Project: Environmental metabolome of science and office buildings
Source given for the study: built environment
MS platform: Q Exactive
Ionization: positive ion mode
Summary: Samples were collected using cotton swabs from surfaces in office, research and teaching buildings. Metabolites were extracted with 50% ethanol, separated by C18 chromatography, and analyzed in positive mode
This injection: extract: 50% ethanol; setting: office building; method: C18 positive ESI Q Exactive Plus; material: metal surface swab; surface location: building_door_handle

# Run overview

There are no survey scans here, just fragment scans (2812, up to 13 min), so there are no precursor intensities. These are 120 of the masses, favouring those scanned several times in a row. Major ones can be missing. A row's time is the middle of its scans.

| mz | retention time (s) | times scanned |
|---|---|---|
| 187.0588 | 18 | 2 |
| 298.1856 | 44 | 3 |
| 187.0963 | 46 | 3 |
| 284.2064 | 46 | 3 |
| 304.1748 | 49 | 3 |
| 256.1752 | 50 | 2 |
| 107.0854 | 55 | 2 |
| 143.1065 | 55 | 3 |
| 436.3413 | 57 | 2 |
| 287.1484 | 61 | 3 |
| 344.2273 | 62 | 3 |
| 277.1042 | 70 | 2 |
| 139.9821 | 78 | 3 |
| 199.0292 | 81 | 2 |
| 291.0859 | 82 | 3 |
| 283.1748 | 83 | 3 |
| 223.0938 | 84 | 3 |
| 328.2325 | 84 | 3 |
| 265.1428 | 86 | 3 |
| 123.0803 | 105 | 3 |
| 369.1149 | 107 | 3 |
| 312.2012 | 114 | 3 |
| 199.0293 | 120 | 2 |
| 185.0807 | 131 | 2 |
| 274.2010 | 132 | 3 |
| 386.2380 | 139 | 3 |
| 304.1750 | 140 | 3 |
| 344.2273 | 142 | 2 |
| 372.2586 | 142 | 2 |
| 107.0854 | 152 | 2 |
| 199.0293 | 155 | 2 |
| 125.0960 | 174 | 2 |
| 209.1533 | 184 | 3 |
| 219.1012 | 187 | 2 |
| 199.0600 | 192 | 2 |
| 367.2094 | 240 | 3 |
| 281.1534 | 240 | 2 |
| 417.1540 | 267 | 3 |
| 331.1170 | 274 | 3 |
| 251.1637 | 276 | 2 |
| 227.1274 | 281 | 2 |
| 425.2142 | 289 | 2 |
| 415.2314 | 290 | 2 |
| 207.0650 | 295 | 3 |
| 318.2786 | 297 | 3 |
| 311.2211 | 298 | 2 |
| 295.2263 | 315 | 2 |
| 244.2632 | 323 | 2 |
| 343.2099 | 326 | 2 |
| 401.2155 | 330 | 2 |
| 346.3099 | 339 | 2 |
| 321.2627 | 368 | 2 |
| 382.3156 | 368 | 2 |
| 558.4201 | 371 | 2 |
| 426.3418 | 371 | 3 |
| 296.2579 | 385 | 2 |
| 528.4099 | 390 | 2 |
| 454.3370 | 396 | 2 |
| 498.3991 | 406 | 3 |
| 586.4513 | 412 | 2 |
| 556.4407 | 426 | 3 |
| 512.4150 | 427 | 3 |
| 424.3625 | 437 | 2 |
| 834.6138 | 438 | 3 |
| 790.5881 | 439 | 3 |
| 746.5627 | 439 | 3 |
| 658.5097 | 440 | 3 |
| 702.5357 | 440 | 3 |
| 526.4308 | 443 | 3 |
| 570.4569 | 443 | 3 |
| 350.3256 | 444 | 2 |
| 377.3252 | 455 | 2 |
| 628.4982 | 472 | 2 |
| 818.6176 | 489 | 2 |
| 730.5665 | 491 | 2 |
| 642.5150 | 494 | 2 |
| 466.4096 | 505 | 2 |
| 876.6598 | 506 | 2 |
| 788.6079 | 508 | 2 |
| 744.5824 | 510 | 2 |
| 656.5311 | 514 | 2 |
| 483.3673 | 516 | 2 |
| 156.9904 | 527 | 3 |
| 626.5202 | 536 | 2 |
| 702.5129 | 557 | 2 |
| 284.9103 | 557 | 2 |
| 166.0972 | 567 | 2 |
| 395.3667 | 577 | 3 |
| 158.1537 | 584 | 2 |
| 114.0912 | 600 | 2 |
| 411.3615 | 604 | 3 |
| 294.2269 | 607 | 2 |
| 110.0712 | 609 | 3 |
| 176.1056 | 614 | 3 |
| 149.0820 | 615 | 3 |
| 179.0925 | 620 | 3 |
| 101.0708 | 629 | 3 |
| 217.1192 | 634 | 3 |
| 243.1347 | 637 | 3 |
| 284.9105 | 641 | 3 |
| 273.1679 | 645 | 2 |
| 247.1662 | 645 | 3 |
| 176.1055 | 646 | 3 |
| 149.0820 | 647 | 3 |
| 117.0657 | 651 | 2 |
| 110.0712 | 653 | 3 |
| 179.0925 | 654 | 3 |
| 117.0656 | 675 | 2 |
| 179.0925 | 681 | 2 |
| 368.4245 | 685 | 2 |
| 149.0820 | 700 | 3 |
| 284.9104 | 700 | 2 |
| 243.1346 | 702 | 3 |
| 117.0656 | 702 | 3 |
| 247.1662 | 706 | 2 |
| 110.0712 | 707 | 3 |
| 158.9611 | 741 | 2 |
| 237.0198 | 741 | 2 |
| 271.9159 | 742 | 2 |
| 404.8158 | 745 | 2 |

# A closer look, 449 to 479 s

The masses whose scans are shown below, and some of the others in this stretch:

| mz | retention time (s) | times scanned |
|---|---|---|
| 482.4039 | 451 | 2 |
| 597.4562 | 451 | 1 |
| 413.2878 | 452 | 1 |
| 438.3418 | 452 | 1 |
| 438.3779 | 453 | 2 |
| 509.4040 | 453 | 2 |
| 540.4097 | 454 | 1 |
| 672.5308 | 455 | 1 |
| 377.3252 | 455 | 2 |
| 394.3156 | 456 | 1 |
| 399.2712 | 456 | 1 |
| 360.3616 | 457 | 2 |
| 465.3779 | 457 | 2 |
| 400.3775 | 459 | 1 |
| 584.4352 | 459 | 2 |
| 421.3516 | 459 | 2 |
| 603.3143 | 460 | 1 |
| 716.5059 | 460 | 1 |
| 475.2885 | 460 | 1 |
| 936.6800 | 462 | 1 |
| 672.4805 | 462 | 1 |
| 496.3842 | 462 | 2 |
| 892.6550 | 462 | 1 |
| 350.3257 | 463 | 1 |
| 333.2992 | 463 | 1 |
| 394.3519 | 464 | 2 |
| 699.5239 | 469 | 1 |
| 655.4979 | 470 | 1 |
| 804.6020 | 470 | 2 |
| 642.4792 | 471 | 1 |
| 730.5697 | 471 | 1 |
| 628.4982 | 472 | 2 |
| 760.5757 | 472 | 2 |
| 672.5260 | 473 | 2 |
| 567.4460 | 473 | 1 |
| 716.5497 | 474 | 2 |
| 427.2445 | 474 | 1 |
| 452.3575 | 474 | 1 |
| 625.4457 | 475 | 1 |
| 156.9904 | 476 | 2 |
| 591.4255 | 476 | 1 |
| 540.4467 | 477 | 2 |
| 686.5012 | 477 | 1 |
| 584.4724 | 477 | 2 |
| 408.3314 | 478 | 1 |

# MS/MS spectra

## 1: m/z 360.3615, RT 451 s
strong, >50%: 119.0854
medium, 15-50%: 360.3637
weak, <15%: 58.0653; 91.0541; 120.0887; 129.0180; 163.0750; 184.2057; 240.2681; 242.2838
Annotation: Tentatively (4-ethylphenyl)methyl-dimethyl-tetradecylazanium, CCCCCCCCCCCCCC[N+](C)(C)Cc1ccc(CC)cc1 or a related isomer (C25H46N, [M]+). Likely class: Benzene and substituted derivatives.
Fragment ions:
58.0653 C3H8N+
119.0854 C9H11+
240.2681 C16H34N+
360.3637 C25H46N+ (precursor)

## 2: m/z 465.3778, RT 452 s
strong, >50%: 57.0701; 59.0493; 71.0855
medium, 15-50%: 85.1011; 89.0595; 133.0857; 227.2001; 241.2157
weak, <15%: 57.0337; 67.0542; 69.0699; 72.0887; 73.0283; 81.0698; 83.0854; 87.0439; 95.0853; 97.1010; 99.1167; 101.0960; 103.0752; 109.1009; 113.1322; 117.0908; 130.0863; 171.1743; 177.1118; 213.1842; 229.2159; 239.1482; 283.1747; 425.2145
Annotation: Ion C25H53O7+, likely [M+H]+ of C25H52O7; structure open. Likely class: Organooxygen compounds.
Fragment ions:
57.0701 C4H9+
59.0493 C3H7O+
71.0855 C5H11+
73.0283 C3H5O2+
85.1011 C6H13+
103.0752 C5H11O2+
117.0908 C6H13O2+
171.1743 C11H23O+
213.1842 C13H25O2+
227.2001 C14H27O2+
229.2159 C14H29O2+
241.2157 C15H29O2+
283.1747 C12H27O7+

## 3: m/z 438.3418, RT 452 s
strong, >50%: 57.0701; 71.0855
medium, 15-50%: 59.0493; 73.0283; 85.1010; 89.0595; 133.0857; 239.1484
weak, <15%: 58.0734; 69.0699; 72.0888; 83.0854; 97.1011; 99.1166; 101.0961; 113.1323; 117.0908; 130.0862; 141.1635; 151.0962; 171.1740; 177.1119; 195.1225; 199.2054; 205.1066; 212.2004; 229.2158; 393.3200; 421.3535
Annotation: Ion C22H48NO7+, likely [M+NH4]+ of C22H44O7; structure open.
Fragment ions:
57.0701 C4H9+
59.0493 C3H7O+
71.0855 C5H11+
73.0283 C3H5O2+
85.1010 C6H13+
89.0595 C4H9O2+
99.1166 C7H15+
117.0908 C6H13O2+
133.0857 C6H13O3+
171.1740 C11H23O+
177.1119 C8H17O4+
195.1225 C8H19O5+
199.2054 C13H27O+
229.2158 C14H29O2+
239.1484 C10H23O6+
393.3200 C21H45O6+

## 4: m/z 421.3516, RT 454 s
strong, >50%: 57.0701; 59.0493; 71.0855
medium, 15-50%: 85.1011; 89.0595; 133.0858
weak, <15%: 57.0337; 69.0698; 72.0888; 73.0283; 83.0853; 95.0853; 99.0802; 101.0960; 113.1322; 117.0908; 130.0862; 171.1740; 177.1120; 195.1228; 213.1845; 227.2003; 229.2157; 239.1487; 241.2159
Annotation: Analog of Laureth-5 (CCCCCCCCCCCCOCCOCCOCCOCCOCCO); mass difference +14.0157, +CH2. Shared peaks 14, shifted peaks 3. Formula C23H48O6, [M+H]+. Treat the relationship as a lead only.
Fragment ions:
57.0701 C4H9+
59.0493 C3H7O+
69.0698 C5H9+
71.0855 C5H11+
83.0853 C6H11+
85.1011 C6H13+
113.1322 C8H17+
195.1228 C8H19O5+
239.1487 C10H23O6+

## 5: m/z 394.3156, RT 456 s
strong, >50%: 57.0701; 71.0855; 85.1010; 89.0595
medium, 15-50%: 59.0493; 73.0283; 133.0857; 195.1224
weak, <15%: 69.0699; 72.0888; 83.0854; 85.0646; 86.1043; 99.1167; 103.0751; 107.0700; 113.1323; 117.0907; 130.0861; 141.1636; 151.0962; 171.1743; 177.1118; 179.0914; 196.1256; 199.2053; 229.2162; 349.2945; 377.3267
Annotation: Ion C20H44NO6+, likely [M+NH4]+ of C20H40O6; structure open.
Fragment ions:
57.0701 C4H9+
59.0493 C3H7O+
71.0855 C5H11+
73.0283 C3H5O2+
85.0646 C5H9O+
85.1010 C6H13+
89.0595 C4H9O2+
99.1167 C7H15+
107.0700 C4H11O3+
133.0857 C6H13O3+
141.1636 C10H21+
151.0962 C6H15O4+
177.1118 C8H17O4+
195.1224 C8H19O5+
199.2053 C13H27O+
229.2162 C14H29O2+
349.2945 C19H41O5+

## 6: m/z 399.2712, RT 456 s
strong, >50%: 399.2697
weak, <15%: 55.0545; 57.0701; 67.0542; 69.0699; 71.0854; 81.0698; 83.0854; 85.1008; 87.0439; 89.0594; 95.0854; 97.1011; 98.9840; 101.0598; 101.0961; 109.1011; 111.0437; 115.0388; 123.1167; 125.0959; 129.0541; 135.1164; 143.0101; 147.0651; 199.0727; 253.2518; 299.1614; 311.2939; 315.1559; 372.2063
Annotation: Appears at about the same time as scan 5, and the two masses fit one molecule, C20H40O6, as [M+NH4]+ there and [M+Na]+ here. So this ion is probably C20H40NaO6+.
Fragment ions:
55.0545 C4H7+
57.0701 C4H9+
67.0542 C5H7+
69.0699 C5H9+
71.0854 C5H11+
81.0698 C6H9+
83.0854 C6H11+
85.1008 C6H13+
87.0439 C4H7O2+
89.0594 C4H9O2+
95.0854 C7H11+
97.1011 C7H13+
101.0598 C5H9O2+
101.0961 C6H13O+
109.1011 C8H13+
111.0437 C6H7O2+
115.0388 C5H7O3+
123.1167 C9H15+
125.0959 C8H13O+
129.0541 C6H9O3+
135.1164 C10H15+
147.0651 C6H11O4+
253.2518 C17H33O+
399.2697 C20H40NaO6+ (precursor)

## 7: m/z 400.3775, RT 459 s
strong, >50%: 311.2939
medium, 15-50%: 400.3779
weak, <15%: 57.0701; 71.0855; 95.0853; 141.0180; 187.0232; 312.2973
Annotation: Ion formula C24H50NO3+; adduct and structure open.
Fragment ions:
311.2939 C20H39O2+
400.3779 C24H50NO3+ (precursor)
Chance of each structure for C24H50NO3 [M]+:
2-hydroxyethyl-dimethyl-(2-octadecanoyloxyethyl)azanium, CCCCCCCCCCCCCCCCCC(=O)OCC[N+](C)(C)CCO 42%
something else 58%

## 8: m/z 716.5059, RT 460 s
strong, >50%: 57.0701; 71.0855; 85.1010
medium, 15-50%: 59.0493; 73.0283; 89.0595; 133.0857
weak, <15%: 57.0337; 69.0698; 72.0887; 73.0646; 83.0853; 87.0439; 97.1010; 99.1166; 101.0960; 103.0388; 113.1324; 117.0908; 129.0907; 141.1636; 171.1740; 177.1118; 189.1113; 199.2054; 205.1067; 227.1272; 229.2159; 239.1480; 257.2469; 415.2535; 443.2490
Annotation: By mass alone: 171.1740 C11H23O+, 133.0857 C6H13O3+, 117.0908 C6H13O2+, 89.0595 C4H9O2+, 87.0439 C4H7O2+, 85.1010 C6H13+, 73.0283 C3H5O2+, 71.0855 C5H11+, 59.0493 C3H7O+, 57.0701 C4H9+. Commonly read as 133.0857 (polyethylene glycol unit), 89.0595 (polyethylene glycol unit), though other structures fit. Candidate ion formulas, none certain: C35H75NO11P+, score 0.17.

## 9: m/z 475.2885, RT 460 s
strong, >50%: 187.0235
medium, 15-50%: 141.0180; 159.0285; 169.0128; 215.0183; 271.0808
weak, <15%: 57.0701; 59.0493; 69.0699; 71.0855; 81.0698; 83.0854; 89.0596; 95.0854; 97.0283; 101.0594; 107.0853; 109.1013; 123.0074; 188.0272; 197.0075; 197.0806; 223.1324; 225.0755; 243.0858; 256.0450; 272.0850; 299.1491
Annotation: Ion C24H43O9+, likely [M+H]+ of C24H42O9; structure open. Likely class: Carboxylic acids and derivatives.
Fragment ions:
57.0701 C4H9+
89.0596 C4H9O2+
101.0594 C5H9O2+
141.0180 C6H5O4+
159.0285 C6H7O5+
169.0128 C7H5O5+
187.0235 C7H7O6+
215.0183 C8H7O7+
225.0755 C11H13O5+
243.0858 C11H15O6+
299.1491 C15H23O6+

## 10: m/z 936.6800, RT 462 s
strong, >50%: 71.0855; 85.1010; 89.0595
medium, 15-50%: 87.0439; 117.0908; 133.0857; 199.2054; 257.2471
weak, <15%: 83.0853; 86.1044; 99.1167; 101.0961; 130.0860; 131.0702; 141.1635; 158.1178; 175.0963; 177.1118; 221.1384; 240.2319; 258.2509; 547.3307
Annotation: Ion C46H98NO17+, likely [M+NH4]+ of C46H94O17; structure open. Likely class: Organooxygen compounds.
Fragment ions:
71.0855 C5H11+
83.0853 C6H11+
85.1010 C6H13+
87.0439 C4H7O2+
89.0595 C4H9O2+
99.1167 C7H15+
101.0961 C6H13O+
117.0908 C6H13O2+
133.0857 C6H13O3+
141.1635 C10H21+
177.1118 C8H17O4+
199.2054 C13H27O+
240.2319 C15H30NO+
257.2471 C16H33O2+
547.3307 C24H51O13+
Chance of each structure for C46H94O17 [M+NH4]+:
CCCCCCCCCCOCC(C)OCC(C)OCC(C)OCC(C)OCCOCCOCCOCCOCCOCCOCCOCCOCCOCCOCCOCCO (in silico) 16%
something else 84%

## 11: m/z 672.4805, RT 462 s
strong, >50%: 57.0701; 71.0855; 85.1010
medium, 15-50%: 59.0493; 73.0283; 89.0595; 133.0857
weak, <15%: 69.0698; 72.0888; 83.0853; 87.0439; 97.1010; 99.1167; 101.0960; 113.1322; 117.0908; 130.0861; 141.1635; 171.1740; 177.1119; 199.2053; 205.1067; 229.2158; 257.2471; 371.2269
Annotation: By mass alone: 171.1740 C11H23O+, 133.0857 C6H13O3+, 117.0908 C6H13O2+, 99.1167 C7H15+, 89.0595 C4H9O2+, 87.0439 C4H7O2+, 85.1010 C6H13+, 73.0283 C3H5O2+, 71.0855 C5H11+, 59.0493 C3H7O+, 57.0701 C4H9+. Commonly read as 133.0857 (polyethylene glycol unit), 89.0595 (polyethylene glycol unit), though other structures fit. Candidate ion formulas, none certain: C33H71NO10P+, score 0.16.

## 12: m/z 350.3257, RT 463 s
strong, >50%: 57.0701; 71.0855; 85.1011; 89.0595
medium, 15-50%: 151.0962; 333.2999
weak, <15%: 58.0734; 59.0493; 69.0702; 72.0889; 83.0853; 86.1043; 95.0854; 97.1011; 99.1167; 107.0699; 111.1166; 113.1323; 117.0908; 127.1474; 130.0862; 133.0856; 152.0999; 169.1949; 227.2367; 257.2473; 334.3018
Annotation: Tentatively 2-[2-(2-tridecoxyethoxy)ethoxy]ethanol, CCCCCCCCCCCCCOCCOCCOCCO or a related isomer (C19H40O4, [M+NH4]+). Likely class: Organooxygen compounds.
Fragment ions:
57.0701 C4H9+
59.0493 C3H7O+
71.0855 C5H11+
85.1011 C6H13+
99.1167 C7H15+
107.0699 C4H11O3+
113.1323 C8H17+
151.0962 C6H15O4+
169.1949 C12H25+
333.2999 C19H41O4+

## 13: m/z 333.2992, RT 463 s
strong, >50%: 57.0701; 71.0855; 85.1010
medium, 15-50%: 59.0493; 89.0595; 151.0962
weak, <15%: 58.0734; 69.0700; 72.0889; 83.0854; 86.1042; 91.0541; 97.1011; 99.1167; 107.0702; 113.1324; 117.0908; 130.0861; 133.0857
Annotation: Appears at about the same time as scan 12, and the two masses fit one molecule, C19H40O4, as [M+NH4]+ there and [M+H]+ here. So this ion is probably C19H41O4+.
Fragment ions:
57.0701 C4H9+
59.0493 C3H7O+
71.0855 C5H11+
85.1010 C6H13+
99.1167 C7H15+
107.0702 C4H11O3+
117.0908 C6H13O2+
151.0962 C6H15O4+

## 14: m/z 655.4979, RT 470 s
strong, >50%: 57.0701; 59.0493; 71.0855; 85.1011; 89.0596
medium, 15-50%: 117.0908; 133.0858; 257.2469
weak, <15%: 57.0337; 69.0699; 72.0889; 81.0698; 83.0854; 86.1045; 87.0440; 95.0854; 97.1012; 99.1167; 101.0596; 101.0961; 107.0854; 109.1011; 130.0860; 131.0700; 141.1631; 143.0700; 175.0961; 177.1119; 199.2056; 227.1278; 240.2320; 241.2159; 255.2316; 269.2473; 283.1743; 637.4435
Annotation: Ion formula C34H71O11+; adduct and structure open. Likely class: Organooxygen compounds.
Fragment ions:
57.0337 C3H5O+
57.0701 C4H9+
59.0493 C3H7O+
69.0699 C5H9+
71.0855 C5H11+
81.0698 C6H9+
83.0854 C6H11+
85.1011 C6H13+
87.0440 C4H7O2+
89.0596 C4H9O2+
95.0854 C7H11+
97.1012 C7H13+
99.1167 C7H15+
101.0961 C6H13O+
117.0908 C6H13O2+
131.0700 C6H11O3+
133.0858 C6H13O3+
141.1631 C10H21+
177.1119 C8H17O4+
199.2056 C13H27O+
241.2159 C15H29O2+
257.2469 C16H33O2+
269.2473 C17H33O2+
283.1743 C12H27O7+

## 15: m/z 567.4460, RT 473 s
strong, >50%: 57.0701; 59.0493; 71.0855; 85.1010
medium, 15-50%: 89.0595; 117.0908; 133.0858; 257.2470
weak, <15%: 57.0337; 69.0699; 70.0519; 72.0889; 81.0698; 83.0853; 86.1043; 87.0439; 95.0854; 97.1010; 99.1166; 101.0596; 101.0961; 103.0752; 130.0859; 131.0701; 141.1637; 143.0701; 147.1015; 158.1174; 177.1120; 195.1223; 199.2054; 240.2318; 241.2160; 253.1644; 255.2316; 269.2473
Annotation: Ion formula C30H63O9+; adduct and structure open. Likely class: Organooxygen compounds.
Fragment ions:
57.0701 C4H9+
59.0493 C3H7O+
71.0855 C5H11+
83.0853 C6H11+
85.1010 C6H13+
87.0439 C4H7O2+
89.0595 C4H9O2+
99.1166 C7H15+
101.0961 C6H13O+
117.0908 C6H13O2+
133.0858 C6H13O3+
141.1637 C10H21+
177.1120 C8H17O4+
195.1223 C8H19O5+
199.2054 C13H27O+
241.2160 C15H29O2+
257.2470 C16H33O2+
269.2473 C17H33O2+

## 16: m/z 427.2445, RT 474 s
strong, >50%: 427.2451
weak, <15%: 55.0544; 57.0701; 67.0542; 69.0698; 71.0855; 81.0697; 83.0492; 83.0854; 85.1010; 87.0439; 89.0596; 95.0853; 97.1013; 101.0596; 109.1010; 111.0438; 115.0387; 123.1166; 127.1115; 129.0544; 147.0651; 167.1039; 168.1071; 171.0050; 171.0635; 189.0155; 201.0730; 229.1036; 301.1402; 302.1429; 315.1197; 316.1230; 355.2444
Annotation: Ion C24H36NaO5+, likely [M+Na]+ of C24H36O5; structure open. Likely class: Benzene and substituted derivatives.
Fragment ions:
55.0544 C4H7+
57.0701 C4H9+
67.0542 C5H7+
69.0698 C5H9+
71.0855 C5H11+
81.0697 C6H9+
83.0492 C5H7O+
83.0854 C6H11+
85.1010 C6H13+
87.0439 C4H7O2+
95.0853 C7H11+
97.1013 C7H13+
101.0596 C5H9O2+
109.1010 C8H13+
111.0438 C6H7O2+
115.0387 C5H7O3+
123.1166 C9H15+
127.1115 C8H15O+
129.0544 C6H9O3+
147.0651 C6H11O4+
167.1039 C8H16NaO2+
189.0155 C8H6NaO4+
201.0730 C7H14NaO5+
229.1036 C9H18NaO5+
301.1402 C16H22NaO4+
315.1197 C16H20NaO5+
427.2451 C24H36NaO5+ (precursor)
Chance of each structure for C24H36O5 [M+Na]+:
CCCCC(CC)COC(=O)c1ccccc1C(=O)OCC(CC)CCC(C)=O (in silico) 8%
2-O-octanoyl 1-O-octyl benzene-1,2-dicarboxylate, CCCCCCCCOC(=O)c1ccccc1C(=O)OC(=O)CCCCCCC 5%
something else 87%

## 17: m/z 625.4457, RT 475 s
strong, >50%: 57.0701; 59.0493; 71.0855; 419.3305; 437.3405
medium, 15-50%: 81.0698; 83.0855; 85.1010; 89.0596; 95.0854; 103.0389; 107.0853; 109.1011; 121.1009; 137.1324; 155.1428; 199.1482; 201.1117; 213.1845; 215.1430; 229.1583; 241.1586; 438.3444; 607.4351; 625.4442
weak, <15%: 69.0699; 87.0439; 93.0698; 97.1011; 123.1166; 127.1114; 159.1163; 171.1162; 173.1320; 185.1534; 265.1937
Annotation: Tentative composition C39H61O6+.
Fragment ions:
57.0701 C4H9+
59.0493 C3H7O+
69.0699 C5H9+
71.0855 C5H11+
81.0698 C6H9+
83.0855 C6H11+
85.1010 C6H13+
87.0439 C4H7O2+
93.0698 C7H9+
95.0854 C7H11+
97.1011 C7H13+
103.0389 C4H7O3+
107.0853 C8H11+
109.1011 C8H13+
121.1009 C9H13+
123.1166 C9H15+
127.1114 C8H15O+
137.1324 C10H17+
155.1428 C10H19O+
159.1163 C12H15+
171.1162 C13H15+
173.1320 C13H17+
185.1534 C11H21O2+
199.1482 C15H19+
201.1117 C10H17O4+
213.1845 C13H25O2+
215.1430 C15H19O+
229.1583 C16H21O+
241.1586 C17H21O+
265.1937 C20H25+
419.3305 C30H43O+
437.3405 C30H45O2+
607.4351 C39H59O5+
625.4442 C39H61O6+ (precursor)

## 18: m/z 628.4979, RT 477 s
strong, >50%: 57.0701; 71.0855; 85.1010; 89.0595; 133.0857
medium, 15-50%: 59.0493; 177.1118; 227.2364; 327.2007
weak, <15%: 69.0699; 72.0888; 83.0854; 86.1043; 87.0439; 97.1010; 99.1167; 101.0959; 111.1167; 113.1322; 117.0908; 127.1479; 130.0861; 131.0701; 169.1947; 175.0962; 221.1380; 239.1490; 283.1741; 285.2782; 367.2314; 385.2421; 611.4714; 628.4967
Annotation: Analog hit: Polidocanol | CCCCCCCCCCCCOCCOCCOCCOCCOCCOCCOCCOCCOCCO | [M+NH4]+ | delta +28.0313 | +C2H4. (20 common, 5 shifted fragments) That gives C32H66O10 ([M+NH4]+). Most simply C2H4 more (chain two carbons longer, or two methyls), position undetermined. The formula is firmer than the structure.
Fragment ions:
57.0701 C4H9+
69.0699 C5H9+
71.0855 C5H11+
83.0854 C6H11+
85.1010 C6H13+
87.0439 C4H7O2+
89.0595 C4H9O2+
97.1010 C7H13+
99.1167 C7H15+
101.0959 C6H13O+
111.1167 C8H15+
113.1322 C8H17+
117.0908 C6H13O2+
127.1479 C9H19+
131.0701 C6H11O3+
133.0857 C6H13O3+
169.1947 C12H25+
175.0962 C8H15O4+
177.1118 C8H17O4+
221.1380 C10H21O5+
239.1490 C10H23O6+
283.1741 C12H27O7+
285.2782 C18H37O2+
327.2007 C14H31O8+
611.4714 C32H67O10+
628.4967 C32H70NO10+ (precursor)

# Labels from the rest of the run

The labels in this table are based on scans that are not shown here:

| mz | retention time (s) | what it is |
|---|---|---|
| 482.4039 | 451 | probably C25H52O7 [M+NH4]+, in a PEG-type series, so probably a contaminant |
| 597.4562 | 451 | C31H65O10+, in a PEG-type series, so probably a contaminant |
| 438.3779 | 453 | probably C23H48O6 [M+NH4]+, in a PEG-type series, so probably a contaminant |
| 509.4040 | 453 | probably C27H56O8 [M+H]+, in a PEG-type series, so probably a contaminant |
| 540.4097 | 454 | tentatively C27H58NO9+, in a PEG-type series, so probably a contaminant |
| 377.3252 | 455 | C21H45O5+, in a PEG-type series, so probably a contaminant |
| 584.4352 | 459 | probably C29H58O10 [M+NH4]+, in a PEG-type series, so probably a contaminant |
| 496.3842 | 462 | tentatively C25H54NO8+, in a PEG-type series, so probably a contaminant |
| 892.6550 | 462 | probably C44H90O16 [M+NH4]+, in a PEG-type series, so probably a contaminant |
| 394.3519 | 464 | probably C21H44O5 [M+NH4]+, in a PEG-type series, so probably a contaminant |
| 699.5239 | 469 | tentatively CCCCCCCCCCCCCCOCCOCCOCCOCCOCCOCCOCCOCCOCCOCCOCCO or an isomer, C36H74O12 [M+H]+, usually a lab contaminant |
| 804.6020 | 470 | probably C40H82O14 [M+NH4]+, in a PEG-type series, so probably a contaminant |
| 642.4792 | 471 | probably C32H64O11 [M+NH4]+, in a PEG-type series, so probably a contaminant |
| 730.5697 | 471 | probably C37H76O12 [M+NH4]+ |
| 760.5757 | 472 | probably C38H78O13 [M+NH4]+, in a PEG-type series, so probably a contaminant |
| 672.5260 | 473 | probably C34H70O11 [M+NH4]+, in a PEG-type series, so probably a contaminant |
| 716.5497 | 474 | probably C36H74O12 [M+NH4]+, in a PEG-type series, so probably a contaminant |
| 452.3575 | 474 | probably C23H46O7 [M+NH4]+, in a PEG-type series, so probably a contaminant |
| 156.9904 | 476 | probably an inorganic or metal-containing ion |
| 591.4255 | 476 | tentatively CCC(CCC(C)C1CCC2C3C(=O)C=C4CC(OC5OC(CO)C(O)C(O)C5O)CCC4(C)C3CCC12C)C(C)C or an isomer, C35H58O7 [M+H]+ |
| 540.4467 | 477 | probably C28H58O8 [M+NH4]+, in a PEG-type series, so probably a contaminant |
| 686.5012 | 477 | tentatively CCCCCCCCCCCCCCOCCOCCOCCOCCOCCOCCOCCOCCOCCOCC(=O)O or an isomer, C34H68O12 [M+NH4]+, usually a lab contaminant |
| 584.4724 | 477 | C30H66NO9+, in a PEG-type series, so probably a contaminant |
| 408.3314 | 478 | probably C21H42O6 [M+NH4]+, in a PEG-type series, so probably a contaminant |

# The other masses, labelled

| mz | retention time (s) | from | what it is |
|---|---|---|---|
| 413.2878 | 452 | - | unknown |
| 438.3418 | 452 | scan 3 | probably C22H44O7 [M+NH4]+ |
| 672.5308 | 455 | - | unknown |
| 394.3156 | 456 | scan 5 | probably C20H40O6 [M+NH4]+ |
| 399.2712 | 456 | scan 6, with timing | probably [M+Na]+ of the molecule that gives 394.3156 (C20H40O6) |
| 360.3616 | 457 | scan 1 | tentatively (4-ethylphenyl)methyl-dimethyl-tetradecylazanium or an isomer, C25H46N [M]+, usually a lab contaminant |
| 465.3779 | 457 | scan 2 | probably C25H52O7 [M+H]+, in a PEG-type series, so probably a contaminant |
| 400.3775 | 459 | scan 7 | C24H50NO3+ |
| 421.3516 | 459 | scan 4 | probably C23H48O6 [M+H]+, in a PEG-type series, so probably a contaminant |
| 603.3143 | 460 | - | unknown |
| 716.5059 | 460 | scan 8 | unknown |
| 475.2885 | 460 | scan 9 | probably C24H42O9 [M+H]+ |
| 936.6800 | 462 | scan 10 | probably C46H94O17 [M+NH4]+, in a PEG-type series, so probably a contaminant |
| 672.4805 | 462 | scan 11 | unknown |
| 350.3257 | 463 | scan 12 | tentatively 2-[2-(2-tridecoxyethoxy)ethoxy]ethanol or an isomer, C19H40O4 [M+NH4]+, usually a lab contaminant |
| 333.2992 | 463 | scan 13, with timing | probably [M+H]+ of the molecule that gives 350.3257 (tentatively 2-[2-(2-tridecoxyethoxy)ethoxy]ethanol or an isomer), usually a lab contaminant |
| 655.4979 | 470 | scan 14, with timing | probably [M+H]+ of the molecule that gives 672.5260 (C34H70O11), in a PEG-type series, so probably a contaminant |
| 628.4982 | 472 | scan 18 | probably C32H66O10 [M+NH4]+, in a PEG-type series, so probably a contaminant |
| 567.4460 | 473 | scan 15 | C30H63O9+, in a PEG-type series, so probably a contaminant |
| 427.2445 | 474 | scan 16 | probably C24H36O5 [M+Na]+ |
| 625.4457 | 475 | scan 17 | tentatively C39H61O6+ |

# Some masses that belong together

- At 456 s, 2 masses probably come from one molecule, C20H40O6: 394.3156 [M+NH4]+ and 399.2712 [M+Na]+.
- At 463 s, 2 masses probably come from one molecule, tentatively 2-[2-(2-tridecoxyethoxy)ethoxy]ethanol or an isomer (C19H40O4), usually a lab contaminant: 350.3257 [M+NH4]+ and 333.2992 [M+H]+.
- At 473 s, 2 masses probably come from one molecule, C34H70O11, in a PEG-type series, so probably a contaminant: 672.5260 [M+NH4]+ and 655.4979 [M+H]+.